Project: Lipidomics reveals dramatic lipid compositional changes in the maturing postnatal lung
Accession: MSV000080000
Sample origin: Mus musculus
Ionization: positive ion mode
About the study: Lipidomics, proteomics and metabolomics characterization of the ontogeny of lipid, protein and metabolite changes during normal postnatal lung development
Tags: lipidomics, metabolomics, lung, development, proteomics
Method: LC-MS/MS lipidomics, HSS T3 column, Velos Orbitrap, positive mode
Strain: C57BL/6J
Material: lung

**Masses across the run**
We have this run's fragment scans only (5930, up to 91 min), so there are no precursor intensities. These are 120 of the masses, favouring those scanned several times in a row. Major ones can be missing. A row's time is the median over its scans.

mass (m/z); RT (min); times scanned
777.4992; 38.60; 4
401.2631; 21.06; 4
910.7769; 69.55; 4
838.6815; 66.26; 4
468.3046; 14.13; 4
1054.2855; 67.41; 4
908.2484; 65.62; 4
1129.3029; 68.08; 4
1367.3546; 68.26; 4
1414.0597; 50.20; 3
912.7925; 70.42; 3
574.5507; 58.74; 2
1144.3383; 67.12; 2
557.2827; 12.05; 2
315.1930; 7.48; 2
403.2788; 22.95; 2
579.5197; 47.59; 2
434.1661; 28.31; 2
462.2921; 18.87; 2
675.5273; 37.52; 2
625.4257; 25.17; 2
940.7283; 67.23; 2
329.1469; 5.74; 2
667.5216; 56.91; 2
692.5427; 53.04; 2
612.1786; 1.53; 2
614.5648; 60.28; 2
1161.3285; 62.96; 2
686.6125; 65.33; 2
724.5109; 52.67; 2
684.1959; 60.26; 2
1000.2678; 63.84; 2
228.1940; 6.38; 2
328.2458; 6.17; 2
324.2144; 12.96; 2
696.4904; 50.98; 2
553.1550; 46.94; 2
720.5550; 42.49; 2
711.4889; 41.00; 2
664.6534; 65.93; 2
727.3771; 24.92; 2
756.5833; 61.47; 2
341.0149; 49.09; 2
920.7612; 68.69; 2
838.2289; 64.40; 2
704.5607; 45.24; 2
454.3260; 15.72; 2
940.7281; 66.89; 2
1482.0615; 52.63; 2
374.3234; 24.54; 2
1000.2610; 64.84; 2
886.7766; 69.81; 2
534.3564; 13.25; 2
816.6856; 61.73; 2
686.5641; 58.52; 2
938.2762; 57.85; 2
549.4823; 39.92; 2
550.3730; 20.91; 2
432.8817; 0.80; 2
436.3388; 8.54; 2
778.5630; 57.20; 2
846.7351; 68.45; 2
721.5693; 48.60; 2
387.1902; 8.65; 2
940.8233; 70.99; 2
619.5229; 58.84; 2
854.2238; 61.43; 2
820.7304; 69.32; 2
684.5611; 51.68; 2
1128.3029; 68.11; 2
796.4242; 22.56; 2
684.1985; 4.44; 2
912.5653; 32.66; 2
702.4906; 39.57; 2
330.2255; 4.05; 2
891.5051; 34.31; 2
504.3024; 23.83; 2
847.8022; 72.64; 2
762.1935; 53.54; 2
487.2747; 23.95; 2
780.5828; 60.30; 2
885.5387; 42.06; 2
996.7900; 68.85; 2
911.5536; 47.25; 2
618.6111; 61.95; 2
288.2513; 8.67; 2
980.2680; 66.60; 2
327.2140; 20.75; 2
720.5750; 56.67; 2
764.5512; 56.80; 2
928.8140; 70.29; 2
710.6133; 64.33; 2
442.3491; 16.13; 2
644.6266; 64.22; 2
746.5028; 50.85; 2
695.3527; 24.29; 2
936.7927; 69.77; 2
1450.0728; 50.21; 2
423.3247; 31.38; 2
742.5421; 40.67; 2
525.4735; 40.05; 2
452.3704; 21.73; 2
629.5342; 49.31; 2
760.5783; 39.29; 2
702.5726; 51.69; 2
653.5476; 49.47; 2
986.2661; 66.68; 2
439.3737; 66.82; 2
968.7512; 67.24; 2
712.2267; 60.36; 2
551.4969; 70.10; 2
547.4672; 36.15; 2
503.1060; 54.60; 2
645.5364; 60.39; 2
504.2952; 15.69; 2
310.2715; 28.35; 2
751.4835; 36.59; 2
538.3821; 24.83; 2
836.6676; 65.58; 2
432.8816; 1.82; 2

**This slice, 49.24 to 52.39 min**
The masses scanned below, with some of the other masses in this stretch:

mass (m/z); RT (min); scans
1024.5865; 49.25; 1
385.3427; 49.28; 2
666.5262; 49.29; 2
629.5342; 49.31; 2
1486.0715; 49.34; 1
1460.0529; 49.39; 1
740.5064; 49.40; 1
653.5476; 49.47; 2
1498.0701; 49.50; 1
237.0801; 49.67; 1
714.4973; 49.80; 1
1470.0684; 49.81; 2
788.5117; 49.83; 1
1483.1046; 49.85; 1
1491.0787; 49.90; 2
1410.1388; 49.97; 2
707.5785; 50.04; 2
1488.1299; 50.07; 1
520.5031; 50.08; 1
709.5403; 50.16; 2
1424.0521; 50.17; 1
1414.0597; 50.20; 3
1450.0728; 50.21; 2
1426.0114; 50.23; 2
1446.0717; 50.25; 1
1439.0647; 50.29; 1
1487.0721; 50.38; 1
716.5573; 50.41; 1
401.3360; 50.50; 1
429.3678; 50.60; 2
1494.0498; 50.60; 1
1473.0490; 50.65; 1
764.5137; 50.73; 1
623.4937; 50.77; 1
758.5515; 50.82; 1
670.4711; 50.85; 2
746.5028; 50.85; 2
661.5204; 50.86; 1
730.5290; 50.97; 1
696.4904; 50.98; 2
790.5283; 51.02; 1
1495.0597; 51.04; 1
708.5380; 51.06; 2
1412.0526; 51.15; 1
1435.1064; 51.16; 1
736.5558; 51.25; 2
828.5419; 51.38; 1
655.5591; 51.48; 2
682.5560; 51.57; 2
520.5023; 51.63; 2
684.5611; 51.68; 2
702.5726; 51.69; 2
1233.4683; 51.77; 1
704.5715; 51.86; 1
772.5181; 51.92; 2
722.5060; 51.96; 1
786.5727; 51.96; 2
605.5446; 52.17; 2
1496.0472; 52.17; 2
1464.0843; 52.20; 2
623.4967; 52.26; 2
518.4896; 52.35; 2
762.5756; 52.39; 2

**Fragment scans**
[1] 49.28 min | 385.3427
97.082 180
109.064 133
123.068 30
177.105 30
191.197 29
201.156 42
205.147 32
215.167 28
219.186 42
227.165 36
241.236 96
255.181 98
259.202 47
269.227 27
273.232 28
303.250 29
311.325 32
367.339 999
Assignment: Best ion formula, uncertain: C27H45O+.

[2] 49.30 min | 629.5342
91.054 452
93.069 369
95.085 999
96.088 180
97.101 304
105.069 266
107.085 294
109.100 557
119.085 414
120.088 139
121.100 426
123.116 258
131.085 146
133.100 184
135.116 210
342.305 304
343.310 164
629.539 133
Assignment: By mass alone: 135.116 C10H15+, 133.100 C10H13+, 131.085 C10H11+, 123.116 C9H15+, 121.100 C9H13+, 119.085 C9H11+, 109.100 C8H13+, 107.085 C8H11+, 105.069 C8H9+, 97.101 C7H13+, 95.085 C7H11+, 93.069 C7H9+, 91.054 C7H7+. Possible markers: 91.054 (benzyl or tropylium).

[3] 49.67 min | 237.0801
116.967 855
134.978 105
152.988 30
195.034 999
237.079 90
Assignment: Reads as inorganic or metal-containing ion.

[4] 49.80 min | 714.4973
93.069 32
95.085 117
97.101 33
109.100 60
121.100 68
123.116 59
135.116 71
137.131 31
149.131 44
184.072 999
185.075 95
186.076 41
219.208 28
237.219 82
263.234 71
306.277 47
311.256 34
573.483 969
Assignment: Ion formula C39H73NO8P+; adduct and structure open.
Annotated peaks: 95.085: C7H11+; 109.100: C8H13+; 121.100: C9H13+; 123.116: C9H15+; 135.116: C10H15+; 149.131: C11H17+; 184.072: C5H15NO4P+; 237.219: C16H29O+; 263.234: C18H31O+; 306.277: C20H36NO+; 573.483: C37H65O4+

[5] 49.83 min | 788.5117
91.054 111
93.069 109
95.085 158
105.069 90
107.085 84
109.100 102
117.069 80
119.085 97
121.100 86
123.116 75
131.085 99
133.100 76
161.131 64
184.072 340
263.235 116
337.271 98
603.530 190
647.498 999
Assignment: Ion formula C45H75NO8P+; adduct and structure open.
Annotated peaks: 91.054: C7H7+; 93.069: C7H9+; 95.085: C7H11+; 105.069: C8H9+; 107.085: C8H11+; 109.100: C8H13+; 117.069: C9H9+; 119.085: C9H11+; 121.100: C9H13+; 123.116: C9H15+; 131.085: C10H11+; 133.100: C10H13+; 161.131: C12H17+; 184.072: C5H15NO4P+; 263.235: C18H31O+; 337.271: C21H37O3+; 603.530: C39H71O4+; 647.498: C43H67O4+

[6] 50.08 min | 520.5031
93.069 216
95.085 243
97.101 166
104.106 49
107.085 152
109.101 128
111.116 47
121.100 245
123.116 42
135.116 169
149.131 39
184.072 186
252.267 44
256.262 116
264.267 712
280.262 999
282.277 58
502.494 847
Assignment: The fragments point to ceramide: Cer 18:1;O2/16:0, C34H67NO3, [M+H-H2O]+.
Annotated peaks: 93.069: C7H9+; 95.085: C7H11+; 97.101: C7H13+; 107.085: C8H11+; 109.101: C8H13+; 111.116: C8H15+; 121.100: C9H13+; 123.116: C9H15+; 135.116: C10H15+; 252.267: C17H34N+; 256.262: C16H34NO+; 264.267: C18H34N+; 280.262: C18H34NO+; 282.277: C18H36NO+; 502.494: C34H64NO+ loss of H2O

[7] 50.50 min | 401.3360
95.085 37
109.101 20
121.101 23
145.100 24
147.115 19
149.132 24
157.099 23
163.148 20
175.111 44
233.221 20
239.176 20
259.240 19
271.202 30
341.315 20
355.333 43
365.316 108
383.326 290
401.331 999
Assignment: Losses from the precursor: H2O to 383.326, 2 H2O to 365.316, CH2O2 to 355.333. By mass alone: 163.148 C12H19+, 149.132 C11H17+, 147.115 C11H15+, 145.100 C11H13+, 121.101 C9H13+, 109.101 C8H13+, 95.085 C7H11+. Tentative formulas, best first: C25H46NaO2+ 0.12.

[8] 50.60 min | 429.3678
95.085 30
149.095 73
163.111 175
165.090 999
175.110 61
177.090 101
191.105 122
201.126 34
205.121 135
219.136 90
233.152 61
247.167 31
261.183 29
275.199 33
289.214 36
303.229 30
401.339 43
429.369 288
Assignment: Ion formula C29H49O2+; adduct and structure open.
Annotated peaks: 149.095: C10H13O+; 163.111: C11H15O+; 165.090: C10H13O2+; 175.110: C12H15O+; 177.090: C11H13O2+; 191.105: C12H15O2+; 205.121: C13H17O2+; 219.136: C14H19O2+; 233.152: C15H21O2+; 401.339: C27H45O2+ loss of C2H4; 429.369: C29H49O2+ (precursor)

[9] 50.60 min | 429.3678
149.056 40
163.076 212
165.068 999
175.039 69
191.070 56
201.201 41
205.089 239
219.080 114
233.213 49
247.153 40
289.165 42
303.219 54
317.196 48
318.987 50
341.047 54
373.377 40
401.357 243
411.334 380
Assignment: Ion formula C29H49O2+; adduct and structure open. This scan alone may not settle the call.

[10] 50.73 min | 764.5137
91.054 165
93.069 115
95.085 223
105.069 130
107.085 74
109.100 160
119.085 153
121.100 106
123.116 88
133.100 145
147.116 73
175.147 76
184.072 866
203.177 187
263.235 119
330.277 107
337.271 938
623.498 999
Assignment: Ion formula C43H75NO8P+; adduct and structure open.
Annotated peaks: 91.054: C7H7+; 93.069: C7H9+; 95.085: C7H11+; 105.069: C8H9+; 107.085: C8H11+; 109.100: C8H13+; 119.085: C9H11+; 121.100: C9H13+; 123.116: C9H15+; 133.100: C10H13+; 147.116: C11H15+; 175.147: C13H19+; 184.072: C5H15NO4P+; 203.177: C15H23+; 263.235: C18H31O+; 330.277: C22H36NO+; 337.271: C21H37O3+; 623.498: C41H67O4+

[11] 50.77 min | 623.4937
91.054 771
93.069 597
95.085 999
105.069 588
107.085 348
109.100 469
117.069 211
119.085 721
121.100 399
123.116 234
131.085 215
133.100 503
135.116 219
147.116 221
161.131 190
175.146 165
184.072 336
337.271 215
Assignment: By mass alone: 161.131 C12H17+, 147.116 C11H15+, 135.116 C10H15+, 133.100 C10H13+, 131.085 C10H11+, 123.116 C9H15+, 121.100 C9H13+, 119.085 C9H11+, 117.069 C9H9+, 109.100 C8H13+, 107.085 C8H11+, 105.069 C8H9+, 95.085 C7H11+, 93.069 C7H9+, 91.054 C7H7+. Possible markers: 91.054 (benzyl or tropylium).

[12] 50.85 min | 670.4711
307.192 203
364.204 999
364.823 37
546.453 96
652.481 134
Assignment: Ion formula C37H69NO7P+; adduct and structure open. This scan alone may not settle the call.

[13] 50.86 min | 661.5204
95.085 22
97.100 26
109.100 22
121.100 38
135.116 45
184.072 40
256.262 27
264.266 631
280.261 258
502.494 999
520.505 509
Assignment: Probably PE-Cer 34:1;O2, C36H73N2O6P, as [M+H]+.
Annotated peaks: 135.116: C10H15+; 184.072: C5H15NO4P+; 264.266: C18H34N+; 280.261: C18H34NO+; 502.494: C34H64NO+; 520.505: C34H66NO2+

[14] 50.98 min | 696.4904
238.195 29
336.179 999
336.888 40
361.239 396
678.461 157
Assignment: Best ion formula, uncertain: C39H71NO7P+.

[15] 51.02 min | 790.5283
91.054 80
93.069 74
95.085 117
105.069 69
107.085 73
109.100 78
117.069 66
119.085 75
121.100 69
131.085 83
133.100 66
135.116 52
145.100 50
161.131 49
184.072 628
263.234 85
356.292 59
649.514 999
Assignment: Ion formula C45H77NO8P+; adduct and structure open.
Annotated peaks: 91.054: C7H7+; 93.069: C7H9+; 95.085: C7H11+; 105.069: C8H9+; 107.085: C8H11+; 109.100: C8H13+; 117.069: C9H9+; 119.085: C9H11+; 121.100: C9H13+; 131.085: C10H11+; 133.100: C10H13+; 135.116: C10H15+; 145.100: C11H13+; 161.131: C12H17+; 184.072: C5H15NO4P+; 263.234: C18H31O+; 356.292: C24H38NO+; 649.514: C43H69O4+

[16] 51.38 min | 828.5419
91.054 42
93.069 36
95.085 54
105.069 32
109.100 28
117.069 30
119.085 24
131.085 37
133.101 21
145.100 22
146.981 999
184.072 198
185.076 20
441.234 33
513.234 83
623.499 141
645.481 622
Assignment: Lipid PC 38:6 (C46H80NO8P, [M+Na]+); chains and positions are not fixed.
Annotated peaks: 91.054: C7H7+; 95.085: C7H11+; 146.981: C2H5NaO4P+; 513.234: C27H39NaO6P+

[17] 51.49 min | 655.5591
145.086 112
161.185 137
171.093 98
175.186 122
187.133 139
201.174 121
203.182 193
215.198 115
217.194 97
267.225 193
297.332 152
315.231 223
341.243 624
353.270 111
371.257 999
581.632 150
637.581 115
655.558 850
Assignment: Ion formula C43H75O4+; adduct and structure open. This scan alone may not settle the call.

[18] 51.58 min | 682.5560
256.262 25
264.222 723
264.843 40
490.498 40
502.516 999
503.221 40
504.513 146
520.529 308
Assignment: Reads as inorganic or metal-containing ion.

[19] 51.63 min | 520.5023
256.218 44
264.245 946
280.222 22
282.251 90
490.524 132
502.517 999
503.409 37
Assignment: Ion formula C34H66NO2+; adduct and structure open. This scan alone may not settle the call. Some main peaks are unassigned, so the spectrum may be mixed.

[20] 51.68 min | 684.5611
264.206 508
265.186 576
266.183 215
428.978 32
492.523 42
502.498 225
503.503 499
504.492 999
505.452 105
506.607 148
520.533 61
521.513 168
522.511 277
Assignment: Best ion formula, uncertain: C40H79NO5P+. Another ion of the same compound would help confirm this.

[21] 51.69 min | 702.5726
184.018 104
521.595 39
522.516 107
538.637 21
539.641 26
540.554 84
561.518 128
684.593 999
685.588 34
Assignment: Best ion formula, uncertain: C40H78NO8+. What was isolated is the M+2 isotope of that ion.

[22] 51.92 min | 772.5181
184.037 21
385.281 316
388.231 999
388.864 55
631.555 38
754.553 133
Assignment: Ion formula C45H75NO7P+; adduct and structure open. This scan alone may not settle the call.

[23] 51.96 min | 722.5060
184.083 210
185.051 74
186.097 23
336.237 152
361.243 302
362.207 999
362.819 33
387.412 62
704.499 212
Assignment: Best ion formula, uncertain: C41H73NO7P+.
Annotated peaks: 362.207: C17H33NO5P+; 704.499: C41H71NO6P+ loss of H2O

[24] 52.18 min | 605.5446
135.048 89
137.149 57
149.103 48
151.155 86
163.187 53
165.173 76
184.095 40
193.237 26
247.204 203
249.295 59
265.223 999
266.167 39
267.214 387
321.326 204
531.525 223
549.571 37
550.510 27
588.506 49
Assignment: Ion formula C39H73O4+; adduct and structure open. This scan alone may not settle the call.

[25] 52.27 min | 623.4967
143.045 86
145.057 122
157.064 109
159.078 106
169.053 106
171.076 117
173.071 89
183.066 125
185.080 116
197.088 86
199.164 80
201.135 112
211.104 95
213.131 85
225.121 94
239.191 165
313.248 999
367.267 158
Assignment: Ion formula C41H67O4+; adduct and structure open. This scan alone may not settle the call. Some main peaks are unassigned, so the spectrum may be mixed.

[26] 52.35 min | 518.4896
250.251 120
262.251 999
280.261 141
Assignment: Ion formula C34H64NO2+; adduct and structure open.
Annotated peaks: 250.251: C17H32N+; 262.251: C18H32N+; 280.261: C18H34NO+

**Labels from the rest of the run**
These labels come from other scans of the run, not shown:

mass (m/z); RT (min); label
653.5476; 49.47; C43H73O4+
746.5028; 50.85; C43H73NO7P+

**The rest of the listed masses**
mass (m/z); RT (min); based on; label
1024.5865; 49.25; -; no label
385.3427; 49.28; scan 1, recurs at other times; tentatively C27H45O+ (perhaps background, or a peak's tail)
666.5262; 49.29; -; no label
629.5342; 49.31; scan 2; no label
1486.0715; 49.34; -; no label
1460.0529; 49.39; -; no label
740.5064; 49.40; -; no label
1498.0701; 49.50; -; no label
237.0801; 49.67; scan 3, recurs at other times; probably an inorganic or metal-containing ion (perhaps background, or a peak's tail)
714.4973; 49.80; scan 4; C39H73NO8P+
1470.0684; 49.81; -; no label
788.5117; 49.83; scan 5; C45H75NO8P+
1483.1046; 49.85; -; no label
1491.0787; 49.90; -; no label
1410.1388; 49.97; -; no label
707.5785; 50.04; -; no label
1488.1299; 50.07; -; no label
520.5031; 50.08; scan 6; Cer 18:1;O2/16:0, C34H67NO3 [M+H-H2O]+
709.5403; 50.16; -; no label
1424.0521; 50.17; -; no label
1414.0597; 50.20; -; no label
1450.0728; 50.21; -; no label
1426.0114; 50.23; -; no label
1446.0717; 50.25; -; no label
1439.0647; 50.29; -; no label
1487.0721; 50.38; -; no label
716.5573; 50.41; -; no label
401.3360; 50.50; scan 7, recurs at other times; no label (perhaps background, or a peak's tail)
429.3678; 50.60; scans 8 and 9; C29H49O2+
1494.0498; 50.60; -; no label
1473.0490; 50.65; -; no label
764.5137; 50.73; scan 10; C43H75NO8P+
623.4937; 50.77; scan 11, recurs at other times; no label (perhaps background, or a peak's tail)
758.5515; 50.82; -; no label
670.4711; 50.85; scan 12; probably C37H69NO7P+
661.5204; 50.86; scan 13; likely PE-Cer 34:1;O2, C36H73N2O6P [M+H]+
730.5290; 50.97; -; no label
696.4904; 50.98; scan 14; tentatively C39H71NO7P+
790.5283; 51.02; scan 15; C45H77NO8P+
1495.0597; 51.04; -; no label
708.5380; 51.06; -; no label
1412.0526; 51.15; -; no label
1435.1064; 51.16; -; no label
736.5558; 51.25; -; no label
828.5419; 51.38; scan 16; PC 38:6, C46H80NO8P [M+Na]+
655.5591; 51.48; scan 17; probably C43H75O4+
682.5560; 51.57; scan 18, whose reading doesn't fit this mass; no label
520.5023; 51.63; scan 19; probably C34H66NO2+ (the spectrum may be mixed)
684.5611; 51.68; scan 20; tentatively C40H79NO5P+
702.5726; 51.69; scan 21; perhaps an isotope peak of C40H78NO8+
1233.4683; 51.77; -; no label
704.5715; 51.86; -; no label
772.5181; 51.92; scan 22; probably C45H75NO7P+
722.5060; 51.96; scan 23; tentatively C41H73NO7P+
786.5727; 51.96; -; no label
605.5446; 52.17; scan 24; probably C39H73O4+
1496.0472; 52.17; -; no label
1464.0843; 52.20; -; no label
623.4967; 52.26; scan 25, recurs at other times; probably C41H67O4+ (the spectrum may be mixed) (perhaps background, or a peak's tail)
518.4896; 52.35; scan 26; C34H64NO2+
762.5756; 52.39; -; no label